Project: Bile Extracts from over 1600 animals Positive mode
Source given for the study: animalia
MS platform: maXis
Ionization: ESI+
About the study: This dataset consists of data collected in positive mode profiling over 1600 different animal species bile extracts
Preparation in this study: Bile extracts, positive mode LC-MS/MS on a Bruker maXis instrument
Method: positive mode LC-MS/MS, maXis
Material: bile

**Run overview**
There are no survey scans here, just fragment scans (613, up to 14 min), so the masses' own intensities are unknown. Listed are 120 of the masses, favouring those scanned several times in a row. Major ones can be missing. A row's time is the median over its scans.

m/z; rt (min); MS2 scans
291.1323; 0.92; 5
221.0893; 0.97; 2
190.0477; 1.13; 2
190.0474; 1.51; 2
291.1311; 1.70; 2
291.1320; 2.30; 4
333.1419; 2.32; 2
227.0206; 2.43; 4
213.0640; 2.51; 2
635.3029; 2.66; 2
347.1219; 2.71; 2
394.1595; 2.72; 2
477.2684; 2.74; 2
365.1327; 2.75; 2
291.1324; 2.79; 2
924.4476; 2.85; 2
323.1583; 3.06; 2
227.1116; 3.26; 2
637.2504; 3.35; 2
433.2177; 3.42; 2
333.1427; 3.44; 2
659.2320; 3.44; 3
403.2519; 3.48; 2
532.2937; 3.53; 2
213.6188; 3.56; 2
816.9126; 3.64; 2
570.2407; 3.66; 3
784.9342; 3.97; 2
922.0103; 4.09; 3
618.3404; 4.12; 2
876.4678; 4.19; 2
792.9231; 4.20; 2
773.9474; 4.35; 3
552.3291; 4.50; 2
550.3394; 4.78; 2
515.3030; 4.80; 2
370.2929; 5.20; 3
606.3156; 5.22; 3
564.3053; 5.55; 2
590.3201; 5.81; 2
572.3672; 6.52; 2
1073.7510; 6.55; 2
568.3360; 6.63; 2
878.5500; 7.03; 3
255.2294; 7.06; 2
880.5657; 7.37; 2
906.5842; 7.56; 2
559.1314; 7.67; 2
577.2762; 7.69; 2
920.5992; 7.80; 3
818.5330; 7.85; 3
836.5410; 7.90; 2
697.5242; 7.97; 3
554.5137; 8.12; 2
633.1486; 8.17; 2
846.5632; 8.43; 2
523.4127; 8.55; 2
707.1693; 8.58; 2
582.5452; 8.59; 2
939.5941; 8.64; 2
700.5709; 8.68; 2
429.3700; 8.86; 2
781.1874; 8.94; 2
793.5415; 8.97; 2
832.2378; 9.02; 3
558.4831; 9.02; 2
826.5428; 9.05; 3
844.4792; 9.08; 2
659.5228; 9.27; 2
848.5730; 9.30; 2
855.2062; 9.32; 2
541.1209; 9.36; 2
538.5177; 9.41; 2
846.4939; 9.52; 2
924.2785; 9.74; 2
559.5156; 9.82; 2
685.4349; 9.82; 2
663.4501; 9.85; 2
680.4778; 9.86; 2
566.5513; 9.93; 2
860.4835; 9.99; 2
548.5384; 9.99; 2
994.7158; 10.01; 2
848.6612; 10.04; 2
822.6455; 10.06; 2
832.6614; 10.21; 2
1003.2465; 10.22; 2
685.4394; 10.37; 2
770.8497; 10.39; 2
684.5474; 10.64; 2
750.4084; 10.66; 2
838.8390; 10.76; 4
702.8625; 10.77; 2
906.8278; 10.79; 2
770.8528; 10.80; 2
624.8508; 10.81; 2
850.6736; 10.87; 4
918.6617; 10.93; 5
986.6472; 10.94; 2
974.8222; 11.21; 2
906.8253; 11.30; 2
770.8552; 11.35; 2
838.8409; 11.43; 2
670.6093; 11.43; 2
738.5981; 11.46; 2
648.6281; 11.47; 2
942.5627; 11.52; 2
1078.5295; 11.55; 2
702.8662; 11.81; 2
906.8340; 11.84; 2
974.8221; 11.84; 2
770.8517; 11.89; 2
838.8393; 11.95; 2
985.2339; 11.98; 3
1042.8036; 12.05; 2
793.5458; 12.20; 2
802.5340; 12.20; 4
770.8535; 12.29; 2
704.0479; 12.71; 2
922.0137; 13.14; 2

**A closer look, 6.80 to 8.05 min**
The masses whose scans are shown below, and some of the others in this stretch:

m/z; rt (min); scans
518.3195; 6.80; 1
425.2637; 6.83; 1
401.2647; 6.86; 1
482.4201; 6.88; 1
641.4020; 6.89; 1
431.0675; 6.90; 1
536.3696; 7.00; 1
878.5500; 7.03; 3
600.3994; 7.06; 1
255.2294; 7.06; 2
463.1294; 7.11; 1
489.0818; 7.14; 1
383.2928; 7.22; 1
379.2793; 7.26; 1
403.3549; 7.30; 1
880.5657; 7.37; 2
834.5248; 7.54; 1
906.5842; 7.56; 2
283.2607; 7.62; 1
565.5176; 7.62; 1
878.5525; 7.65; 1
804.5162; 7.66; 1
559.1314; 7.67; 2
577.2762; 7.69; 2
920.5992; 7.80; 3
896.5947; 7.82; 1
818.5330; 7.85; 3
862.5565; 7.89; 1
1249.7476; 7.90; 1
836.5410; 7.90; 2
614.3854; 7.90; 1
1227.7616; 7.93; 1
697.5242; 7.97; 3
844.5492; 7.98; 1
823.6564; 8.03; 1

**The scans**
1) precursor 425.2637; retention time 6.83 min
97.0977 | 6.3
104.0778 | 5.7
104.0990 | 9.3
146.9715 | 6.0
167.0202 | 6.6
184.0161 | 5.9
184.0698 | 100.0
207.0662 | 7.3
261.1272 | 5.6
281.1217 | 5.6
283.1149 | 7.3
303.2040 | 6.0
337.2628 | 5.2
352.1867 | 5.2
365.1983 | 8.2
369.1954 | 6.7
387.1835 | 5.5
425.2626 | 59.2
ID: Tentative formulas, best first: C22H37N2O6+ 0.15.

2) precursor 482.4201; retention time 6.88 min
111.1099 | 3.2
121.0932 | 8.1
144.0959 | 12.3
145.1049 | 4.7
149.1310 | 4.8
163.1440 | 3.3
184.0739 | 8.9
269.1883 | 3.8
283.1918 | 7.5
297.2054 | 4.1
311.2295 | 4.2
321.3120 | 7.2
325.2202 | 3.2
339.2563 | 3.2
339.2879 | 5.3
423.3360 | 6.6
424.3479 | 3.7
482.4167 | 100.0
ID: No annotation.

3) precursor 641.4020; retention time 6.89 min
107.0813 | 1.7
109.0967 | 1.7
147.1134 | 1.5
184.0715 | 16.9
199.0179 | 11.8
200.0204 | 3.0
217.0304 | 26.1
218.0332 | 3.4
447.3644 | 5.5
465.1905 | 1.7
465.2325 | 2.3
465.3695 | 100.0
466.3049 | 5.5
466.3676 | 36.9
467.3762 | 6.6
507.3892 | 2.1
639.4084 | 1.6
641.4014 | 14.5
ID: Best ion formula, uncertain: C36H58NaO8+.
Peak assignments:
m/z 217.0304 C6H10NaO7+
m/z 465.3695 C30H50NaO2+ (loss of C6H8O6)
m/z 641.4014 C36H58NaO8+ (precursor)

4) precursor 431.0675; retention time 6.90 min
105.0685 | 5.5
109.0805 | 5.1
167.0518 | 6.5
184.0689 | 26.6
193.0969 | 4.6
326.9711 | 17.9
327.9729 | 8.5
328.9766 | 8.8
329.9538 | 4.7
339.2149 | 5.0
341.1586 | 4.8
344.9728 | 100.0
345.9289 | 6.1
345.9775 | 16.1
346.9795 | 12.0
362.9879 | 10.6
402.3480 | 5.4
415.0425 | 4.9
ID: Reads as inorganic or metal-containing ion. A better scan would help confirm this.

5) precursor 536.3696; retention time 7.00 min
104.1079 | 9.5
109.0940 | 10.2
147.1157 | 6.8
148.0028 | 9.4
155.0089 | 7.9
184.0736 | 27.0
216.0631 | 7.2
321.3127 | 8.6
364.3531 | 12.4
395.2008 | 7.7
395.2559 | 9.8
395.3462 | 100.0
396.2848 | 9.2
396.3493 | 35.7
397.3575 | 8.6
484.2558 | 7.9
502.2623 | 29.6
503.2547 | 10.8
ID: Best ion formula, uncertain: C27H55NO7P+.
Peak assignments:
m/z 104.1079 C5H14NO+
m/z 147.1157 C11H15+
m/z 155.0089 C3H8O5P+
m/z 321.3127 C22H41O+
m/z 395.2559 C19H40O6P+ (loss of C8H15NO)
m/z 396.2848 C19H43NO5P+ (loss of C8H12O2)

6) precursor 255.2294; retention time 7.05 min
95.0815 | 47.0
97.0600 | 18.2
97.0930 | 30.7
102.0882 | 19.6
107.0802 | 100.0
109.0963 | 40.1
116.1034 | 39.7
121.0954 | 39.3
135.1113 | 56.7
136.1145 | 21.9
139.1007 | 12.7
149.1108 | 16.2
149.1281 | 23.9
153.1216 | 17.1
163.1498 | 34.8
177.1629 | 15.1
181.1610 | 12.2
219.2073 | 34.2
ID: Composition C16H31O2+; not identified further. A better scan would help confirm this. Some main peaks are unassigned, so the spectrum may be mixed.

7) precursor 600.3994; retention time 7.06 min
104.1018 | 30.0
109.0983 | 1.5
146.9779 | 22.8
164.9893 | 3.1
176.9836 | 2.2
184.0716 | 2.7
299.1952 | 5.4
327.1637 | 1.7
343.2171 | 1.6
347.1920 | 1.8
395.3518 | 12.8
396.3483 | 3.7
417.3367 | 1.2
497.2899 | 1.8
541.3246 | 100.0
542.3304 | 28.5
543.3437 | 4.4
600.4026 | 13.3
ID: C30H60NNaO7P+; most likely C30H60NO7P as [M+Na]+. No structure assigned.
Peak assignments:
m/z 541.3246 C27H51NaO7P+ (loss of C3H9N)
m/z 543.3437 C27H53NaO7P+ (loss of C3H7N)
m/z 600.4026 C30H60NNaO7P+ (precursor)

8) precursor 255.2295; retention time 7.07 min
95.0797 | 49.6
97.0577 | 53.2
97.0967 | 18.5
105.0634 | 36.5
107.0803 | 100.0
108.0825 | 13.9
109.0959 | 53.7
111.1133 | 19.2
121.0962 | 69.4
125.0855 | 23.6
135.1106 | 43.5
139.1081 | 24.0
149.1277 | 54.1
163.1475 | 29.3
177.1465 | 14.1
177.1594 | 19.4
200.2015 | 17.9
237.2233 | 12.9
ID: Composition C16H31O2+; not identified further. A better scan would help confirm this. Some main peaks are unassigned, so the spectrum may be mixed.

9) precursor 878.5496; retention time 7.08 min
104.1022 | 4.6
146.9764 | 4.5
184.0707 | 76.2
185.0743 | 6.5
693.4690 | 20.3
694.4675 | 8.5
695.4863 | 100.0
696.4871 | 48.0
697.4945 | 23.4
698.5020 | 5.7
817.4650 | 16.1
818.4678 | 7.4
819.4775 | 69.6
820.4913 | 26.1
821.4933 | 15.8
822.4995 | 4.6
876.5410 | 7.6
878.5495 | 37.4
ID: Best ion formula, uncertain: C46H82NNaO11P+. This spectrum alone may not be enough to confirm it.
Peak assignments:
m/z 819.4775 C43H73NaO11P+ (loss of C3H9N)
m/z 821.4933 C43H75NaO11P+ (loss of C3H7N)
m/z 878.5495 C46H82NNaO11P+ (precursor)

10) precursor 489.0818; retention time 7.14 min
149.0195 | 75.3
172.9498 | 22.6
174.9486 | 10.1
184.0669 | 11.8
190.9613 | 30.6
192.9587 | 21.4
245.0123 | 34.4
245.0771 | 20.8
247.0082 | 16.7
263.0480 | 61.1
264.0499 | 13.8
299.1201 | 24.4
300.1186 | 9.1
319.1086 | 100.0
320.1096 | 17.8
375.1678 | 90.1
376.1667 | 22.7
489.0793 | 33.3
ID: C23H24Cl2NaO6+; most likely C23H24Cl2O6 as [M+Na]+. No structure assigned. Likely class: Benzene and substituted derivatives. A better scan would help confirm this.
Peak assignments:
m/z 149.0195 C6H6NaO3+
m/z 247.0082 C14H9Cl2+
m/z 299.1201 C19H20ClO+ (loss of C4H4ClNaO5)
m/z 489.0793 C23H24Cl2NaO6+ (precursor)

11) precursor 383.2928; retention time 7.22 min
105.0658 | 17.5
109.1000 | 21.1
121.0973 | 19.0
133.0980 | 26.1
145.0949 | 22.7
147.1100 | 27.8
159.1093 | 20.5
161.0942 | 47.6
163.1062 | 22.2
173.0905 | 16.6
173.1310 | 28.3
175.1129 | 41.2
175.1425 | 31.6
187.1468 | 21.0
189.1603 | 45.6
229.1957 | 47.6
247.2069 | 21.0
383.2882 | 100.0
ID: By mass alone: 163.1062 C6H15N2O3+.

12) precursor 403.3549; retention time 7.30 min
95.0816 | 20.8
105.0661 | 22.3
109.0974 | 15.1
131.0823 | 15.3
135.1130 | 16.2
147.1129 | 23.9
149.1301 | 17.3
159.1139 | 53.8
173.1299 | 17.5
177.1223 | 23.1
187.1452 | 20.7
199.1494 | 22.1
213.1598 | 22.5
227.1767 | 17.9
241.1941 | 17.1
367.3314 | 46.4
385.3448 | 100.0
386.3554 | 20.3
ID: Best ion formula, uncertain: C27H47O2+. Another ion of the same compound would help confirm this. Some main peaks are unassigned, so the spectrum may be mixed.

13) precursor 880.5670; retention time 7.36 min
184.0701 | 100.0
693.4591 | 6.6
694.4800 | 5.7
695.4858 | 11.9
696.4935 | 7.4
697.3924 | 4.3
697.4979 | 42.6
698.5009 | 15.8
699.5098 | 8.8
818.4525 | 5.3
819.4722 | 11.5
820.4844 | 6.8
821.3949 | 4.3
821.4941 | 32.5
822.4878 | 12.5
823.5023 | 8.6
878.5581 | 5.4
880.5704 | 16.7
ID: Best ion formula, uncertain: C46H84NNaO11P+. Another ion of the same compound would help confirm this.
Peak assignments:
m/z 821.4941 C43H75NaO11P+ (loss of C3H9N)
m/z 822.4878 C42H74NNaO11P+ (loss of C4H10)
m/z 823.5023 C43H77NaO11P+ (loss of C3H7N)
m/z 880.5704 C46H84NNaO11P+ (precursor)

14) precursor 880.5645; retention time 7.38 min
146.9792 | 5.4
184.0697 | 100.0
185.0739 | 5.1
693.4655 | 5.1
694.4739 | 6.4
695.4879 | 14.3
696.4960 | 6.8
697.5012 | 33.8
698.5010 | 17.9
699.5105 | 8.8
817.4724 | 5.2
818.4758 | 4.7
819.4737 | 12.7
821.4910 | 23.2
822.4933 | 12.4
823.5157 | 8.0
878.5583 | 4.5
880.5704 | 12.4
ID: Best ion formula, uncertain: C46H84NNaO11P+. Another ion of the same compound would help confirm this.
Peak assignments:
m/z 821.4910 C43H75NaO11P+ (loss of C3H9N)
m/z 822.4933 C42H74NNaO11P+ (loss of C4H10)
m/z 823.5157 C43H77NaO11P+ (loss of C3H7N)
m/z 880.5704 C46H84NNaO11P+ (precursor)

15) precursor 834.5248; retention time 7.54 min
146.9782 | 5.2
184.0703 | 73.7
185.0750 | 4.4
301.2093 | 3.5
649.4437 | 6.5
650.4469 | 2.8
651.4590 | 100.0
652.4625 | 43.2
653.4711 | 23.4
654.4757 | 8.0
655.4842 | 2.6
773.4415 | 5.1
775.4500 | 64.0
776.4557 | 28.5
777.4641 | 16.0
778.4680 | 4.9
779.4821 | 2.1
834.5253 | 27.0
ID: Best ion formula, uncertain: C44H78NNaO10P+.
Peak assignments:
m/z 775.4500 C41H69NaO10P+ (loss of C3H9N)
m/z 777.4641 C41H71NaO10P+ (loss of C3H7N)
m/z 834.5253 C44H78NNaO10P+ (precursor)

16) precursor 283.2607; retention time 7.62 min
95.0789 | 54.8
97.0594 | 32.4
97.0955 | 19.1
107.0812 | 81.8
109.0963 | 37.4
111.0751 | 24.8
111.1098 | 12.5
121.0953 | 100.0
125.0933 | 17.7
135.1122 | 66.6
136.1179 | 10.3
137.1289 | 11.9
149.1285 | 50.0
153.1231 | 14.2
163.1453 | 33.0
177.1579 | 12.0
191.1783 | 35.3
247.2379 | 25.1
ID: Best ion formula, uncertain: C18H35O2+. A better scan would help confirm this. Some main peaks are unassigned, so the spectrum may be mixed.

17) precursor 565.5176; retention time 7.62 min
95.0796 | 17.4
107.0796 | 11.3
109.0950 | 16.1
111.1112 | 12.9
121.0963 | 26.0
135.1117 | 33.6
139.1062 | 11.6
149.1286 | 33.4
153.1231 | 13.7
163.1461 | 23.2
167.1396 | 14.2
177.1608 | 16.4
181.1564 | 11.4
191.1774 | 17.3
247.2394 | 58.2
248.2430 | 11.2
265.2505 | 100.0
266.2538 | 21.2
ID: Composition C36H69O4+; not identified further. A better scan would help confirm this. Some main peaks are unassigned, so the spectrum may be mixed.

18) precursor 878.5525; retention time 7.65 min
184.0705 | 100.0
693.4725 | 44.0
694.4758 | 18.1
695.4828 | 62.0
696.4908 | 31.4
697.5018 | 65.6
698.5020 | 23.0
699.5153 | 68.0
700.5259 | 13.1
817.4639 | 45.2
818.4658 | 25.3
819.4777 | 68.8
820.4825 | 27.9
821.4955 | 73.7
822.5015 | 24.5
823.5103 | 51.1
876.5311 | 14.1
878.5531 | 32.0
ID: Best ion formula, uncertain: C46H82NNaO11P+. Another ion of the same compound would help confirm this.
Peak assignments:
m/z 819.4777 C43H73NaO11P+ (loss of C3H9N)
m/z 821.4955 C43H75NaO11P+ (loss of C3H7N)
m/z 878.5531 C46H82NNaO11P+ (precursor)

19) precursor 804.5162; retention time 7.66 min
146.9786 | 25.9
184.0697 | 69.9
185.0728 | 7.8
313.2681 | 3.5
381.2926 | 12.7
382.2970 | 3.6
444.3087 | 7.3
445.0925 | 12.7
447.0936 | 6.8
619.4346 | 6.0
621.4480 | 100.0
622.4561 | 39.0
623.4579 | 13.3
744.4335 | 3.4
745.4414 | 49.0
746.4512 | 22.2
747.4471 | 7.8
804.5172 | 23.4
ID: Best ion formula, uncertain: C43H76NNaO9P+.
Peak assignments:
m/z 745.4414 C40H67NaO9P+ (loss of C3H9N)
m/z 804.5172 C43H76NNaO9P+ (precursor)

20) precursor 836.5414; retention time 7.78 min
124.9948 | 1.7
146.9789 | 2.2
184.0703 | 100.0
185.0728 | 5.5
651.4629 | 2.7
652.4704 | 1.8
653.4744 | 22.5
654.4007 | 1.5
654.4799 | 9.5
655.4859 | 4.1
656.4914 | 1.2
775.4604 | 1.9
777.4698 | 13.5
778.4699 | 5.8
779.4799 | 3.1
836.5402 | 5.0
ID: Composition C46H79NO10P+; not identified further.

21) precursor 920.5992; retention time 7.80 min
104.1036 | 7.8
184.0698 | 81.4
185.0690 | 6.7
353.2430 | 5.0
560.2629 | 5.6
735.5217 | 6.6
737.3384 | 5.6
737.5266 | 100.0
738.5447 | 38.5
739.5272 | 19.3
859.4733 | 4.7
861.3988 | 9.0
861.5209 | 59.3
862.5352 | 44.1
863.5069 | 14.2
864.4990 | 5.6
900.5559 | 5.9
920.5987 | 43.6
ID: Best ion formula, uncertain: C51H87NO11P+.
Peak assignments:
m/z 353.2430 C17H38O5P+
m/z 560.2629 C26H43NO10P+
m/z 861.5209 C48H78O11P+ (loss of C3H9N)
m/z 920.5987 C51H87NO11P+ (precursor)

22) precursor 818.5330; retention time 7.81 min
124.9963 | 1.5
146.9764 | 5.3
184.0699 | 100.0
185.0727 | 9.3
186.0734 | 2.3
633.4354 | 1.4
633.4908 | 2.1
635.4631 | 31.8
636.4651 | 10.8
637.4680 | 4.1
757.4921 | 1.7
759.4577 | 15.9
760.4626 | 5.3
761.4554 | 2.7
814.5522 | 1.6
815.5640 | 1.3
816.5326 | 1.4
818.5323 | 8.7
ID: Best ion formula, uncertain: C44H78NNaO9P+.
Peak assignments:
m/z 759.4577 C41H69NaO9P+ (loss of C3H9N)
m/z 818.5323 C44H78NNaO9P+ (precursor)

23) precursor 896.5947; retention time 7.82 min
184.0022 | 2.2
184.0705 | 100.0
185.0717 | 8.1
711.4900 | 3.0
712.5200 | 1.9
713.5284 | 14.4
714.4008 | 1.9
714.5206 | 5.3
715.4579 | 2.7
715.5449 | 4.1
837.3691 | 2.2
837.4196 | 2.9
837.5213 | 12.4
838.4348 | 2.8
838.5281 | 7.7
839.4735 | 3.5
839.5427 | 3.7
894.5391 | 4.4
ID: Best ion formula, uncertain: C47H88NNaO11P+. Likely class: Glycerophospholipids. A better scan would help confirm this.
Peak assignments:
m/z 837.5213 C44H79NaO11P+ (loss of C3H9N)

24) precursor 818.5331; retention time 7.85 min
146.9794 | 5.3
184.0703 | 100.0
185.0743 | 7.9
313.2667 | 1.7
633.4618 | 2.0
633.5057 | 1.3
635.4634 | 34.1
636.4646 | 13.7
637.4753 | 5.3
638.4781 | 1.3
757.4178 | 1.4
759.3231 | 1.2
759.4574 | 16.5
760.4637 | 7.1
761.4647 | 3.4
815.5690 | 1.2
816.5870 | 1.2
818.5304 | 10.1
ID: Best ion formula, uncertain: C44H78NNaO9P+.
Peak assignments:
m/z 759.4574 C41H69NaO9P+ (loss of C3H9N)
m/z 818.5304 C44H78NNaO9P+ (precursor)

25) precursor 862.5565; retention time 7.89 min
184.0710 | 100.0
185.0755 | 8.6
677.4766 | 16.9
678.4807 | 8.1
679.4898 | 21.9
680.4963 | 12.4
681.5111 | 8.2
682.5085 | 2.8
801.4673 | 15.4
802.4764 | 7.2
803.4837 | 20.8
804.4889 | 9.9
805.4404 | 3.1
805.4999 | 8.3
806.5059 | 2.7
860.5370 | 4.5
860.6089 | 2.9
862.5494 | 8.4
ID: Best ion formula, uncertain: C46H82NNaO10P+. Another ion of the same compound would help confirm this.
Peak assignments:
m/z 803.4837 C43H73NaO10P+ (loss of C3H9N)
m/z 805.4999 C43H75NaO10P+ (loss of C3H7N)
m/z 862.5494 C46H82NNaO10P+ (precursor)

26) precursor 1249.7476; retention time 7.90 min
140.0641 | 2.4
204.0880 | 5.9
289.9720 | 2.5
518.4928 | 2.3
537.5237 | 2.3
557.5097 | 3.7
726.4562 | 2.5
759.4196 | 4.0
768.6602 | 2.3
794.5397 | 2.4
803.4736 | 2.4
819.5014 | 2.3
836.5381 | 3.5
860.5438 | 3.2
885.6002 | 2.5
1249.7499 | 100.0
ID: [M+Na]+ of C60H110N2O23; a weak lead is CCCCCCCCCCCCCC=CC(O)C(COC1OC(CO)C(OC2OC(COC3OC(CO)C(O)C(O)C3NC(C)=O)C(O)C(OC3OC(CO)C(O)C(O)C3O)C2O)C(O)C1O)NC(=O)CCCCCCCCCCCCCCC or something close to it. Likely class: Sphingolipids. Another ion of the same compound would help confirm this.
Peak assignments:
m/z 204.0880 C8H14NO5+
m/z 1249.7499 C60H110N2NaO23+ (precursor)

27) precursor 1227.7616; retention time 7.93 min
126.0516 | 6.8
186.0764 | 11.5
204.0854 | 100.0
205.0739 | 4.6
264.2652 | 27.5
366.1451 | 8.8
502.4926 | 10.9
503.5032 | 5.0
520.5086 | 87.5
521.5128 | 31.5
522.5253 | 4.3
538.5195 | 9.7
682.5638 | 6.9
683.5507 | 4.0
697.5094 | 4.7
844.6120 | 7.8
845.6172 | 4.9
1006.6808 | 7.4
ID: Comes out with scan 26, and together they fit one molecule, C60H110N2O23, as [M+Na]+ there and [M+H]+ here. [M+H]+ of C60H110N2O23; a weak lead is CCCCCCCCCCCCCC=CC(O)C(COC1OC(CO)C(OC2OC(COC3OC(CO)C(O)C(O)C3NC(C)=O)C(O)C(OC3OC(CO)C(O)C(O)C3O)C2O)C(O)C1O)NC(=O)CCCCCCCCCCCCCCC or something close to it. Some main peaks are unassigned, so the spectrum may be mixed.

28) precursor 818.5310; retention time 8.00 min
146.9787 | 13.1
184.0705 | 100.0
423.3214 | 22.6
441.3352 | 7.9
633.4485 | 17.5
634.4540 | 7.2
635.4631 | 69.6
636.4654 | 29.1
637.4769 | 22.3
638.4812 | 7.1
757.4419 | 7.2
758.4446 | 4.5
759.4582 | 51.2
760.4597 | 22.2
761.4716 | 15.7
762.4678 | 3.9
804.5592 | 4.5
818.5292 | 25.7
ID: Best ion formula, uncertain: C44H78NNaO9P+.
Peak assignments:
m/z 759.4582 C41H69NaO9P+ (loss of C3H9N)
m/z 761.4716 C41H71NaO9P+ (loss of C3H7N)
m/z 818.5292 C44H78NNaO9P+ (precursor)

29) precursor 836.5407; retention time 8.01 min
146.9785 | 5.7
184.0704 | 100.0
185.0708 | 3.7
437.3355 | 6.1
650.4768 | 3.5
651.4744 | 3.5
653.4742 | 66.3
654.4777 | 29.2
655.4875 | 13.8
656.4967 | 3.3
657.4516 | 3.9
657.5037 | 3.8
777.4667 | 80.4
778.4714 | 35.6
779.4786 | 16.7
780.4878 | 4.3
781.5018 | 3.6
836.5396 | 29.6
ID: Best ion formula, uncertain: C44H80NNaO10P+. Another ion of the same compound would help confirm this.
Peak assignments:
m/z 777.4667 C41H71NaO10P+ (loss of C3H9N)
m/z 779.4786 C41H73NaO10P+ (loss of C3H7N)

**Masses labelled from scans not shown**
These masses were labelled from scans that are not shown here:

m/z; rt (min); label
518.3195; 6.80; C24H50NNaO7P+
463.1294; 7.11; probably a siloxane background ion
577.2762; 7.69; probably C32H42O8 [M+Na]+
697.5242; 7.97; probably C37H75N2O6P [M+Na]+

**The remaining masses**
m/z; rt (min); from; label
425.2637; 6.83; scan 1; no label
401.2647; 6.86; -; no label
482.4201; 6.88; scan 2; no label
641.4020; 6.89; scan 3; tentatively C36H58NaO8+
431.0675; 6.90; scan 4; probably an inorganic or metal-containing ion
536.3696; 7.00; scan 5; tentatively C27H55NO7P+
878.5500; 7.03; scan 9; tentatively C46H82NNaO11P+
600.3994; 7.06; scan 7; probably C30H60NO7P [M+Na]+
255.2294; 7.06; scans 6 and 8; probably C16H31O2+ (the spectrum may be mixed)
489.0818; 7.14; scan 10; probably C23H24Cl2O6 [M+Na]+
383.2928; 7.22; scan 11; no label
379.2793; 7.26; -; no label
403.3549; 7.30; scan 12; tentatively C27H47O2+ (the spectrum may be mixed)
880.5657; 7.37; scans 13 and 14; tentatively C46H84NNaO11P+
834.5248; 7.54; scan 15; tentatively C44H78NNaO10P+
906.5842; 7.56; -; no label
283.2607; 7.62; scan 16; tentatively C18H35O2+ (the spectrum may be mixed)
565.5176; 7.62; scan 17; probably C36H69O4+ (the spectrum may be mixed)
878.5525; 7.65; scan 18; tentatively C46H82NNaO11P+
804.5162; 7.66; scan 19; tentatively C43H76NNaO9P+
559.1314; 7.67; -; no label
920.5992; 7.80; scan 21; tentatively C51H87NO11P+
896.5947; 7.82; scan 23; tentatively C47H88NNaO11P+
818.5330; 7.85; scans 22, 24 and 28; tentatively C44H78NNaO9P+
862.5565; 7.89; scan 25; tentatively C46H82NNaO10P+
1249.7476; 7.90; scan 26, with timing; probably [M+Na]+ of the molecule that gives 1227.7616 (C60H110N2O23)
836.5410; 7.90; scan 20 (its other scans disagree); probably C46H79NO10P+
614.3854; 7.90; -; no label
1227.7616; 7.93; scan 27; tentatively CCCCCCCCCCCCCC=CC(O)C(COC1OC(CO)C(OC2OC(COC3OC(CO)C(O)C(O)C3NC(C)=O)C(O)C(OC3OC(CO)C(O)C(O)C3O)C2O)C(O)C1O)NC(=O)CCCCCCCCCCCCCCC or an isomer, C60H110N2O23 [M+H]+ (the spectrum may be mixed)
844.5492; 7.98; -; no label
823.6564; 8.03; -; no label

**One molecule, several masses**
- At 7.93 min, 2 masses probably come from one molecule, tentatively CCCCCCCCCCCCCC=CC(O)C(COC1OC(CO)C(OC2OC(COC3OC(CO)C(O)C(O)C3NC(C)=O)C(O)C(OC3OC(CO)C(O)C(O)C3O)C2O)C(O)C1O)NC(=O)CCCCCCCCCCCCCCC or an isomer (C60H110N2O23): 1227.7616 [M+H]+ and 1249.7476 [M+Na]+.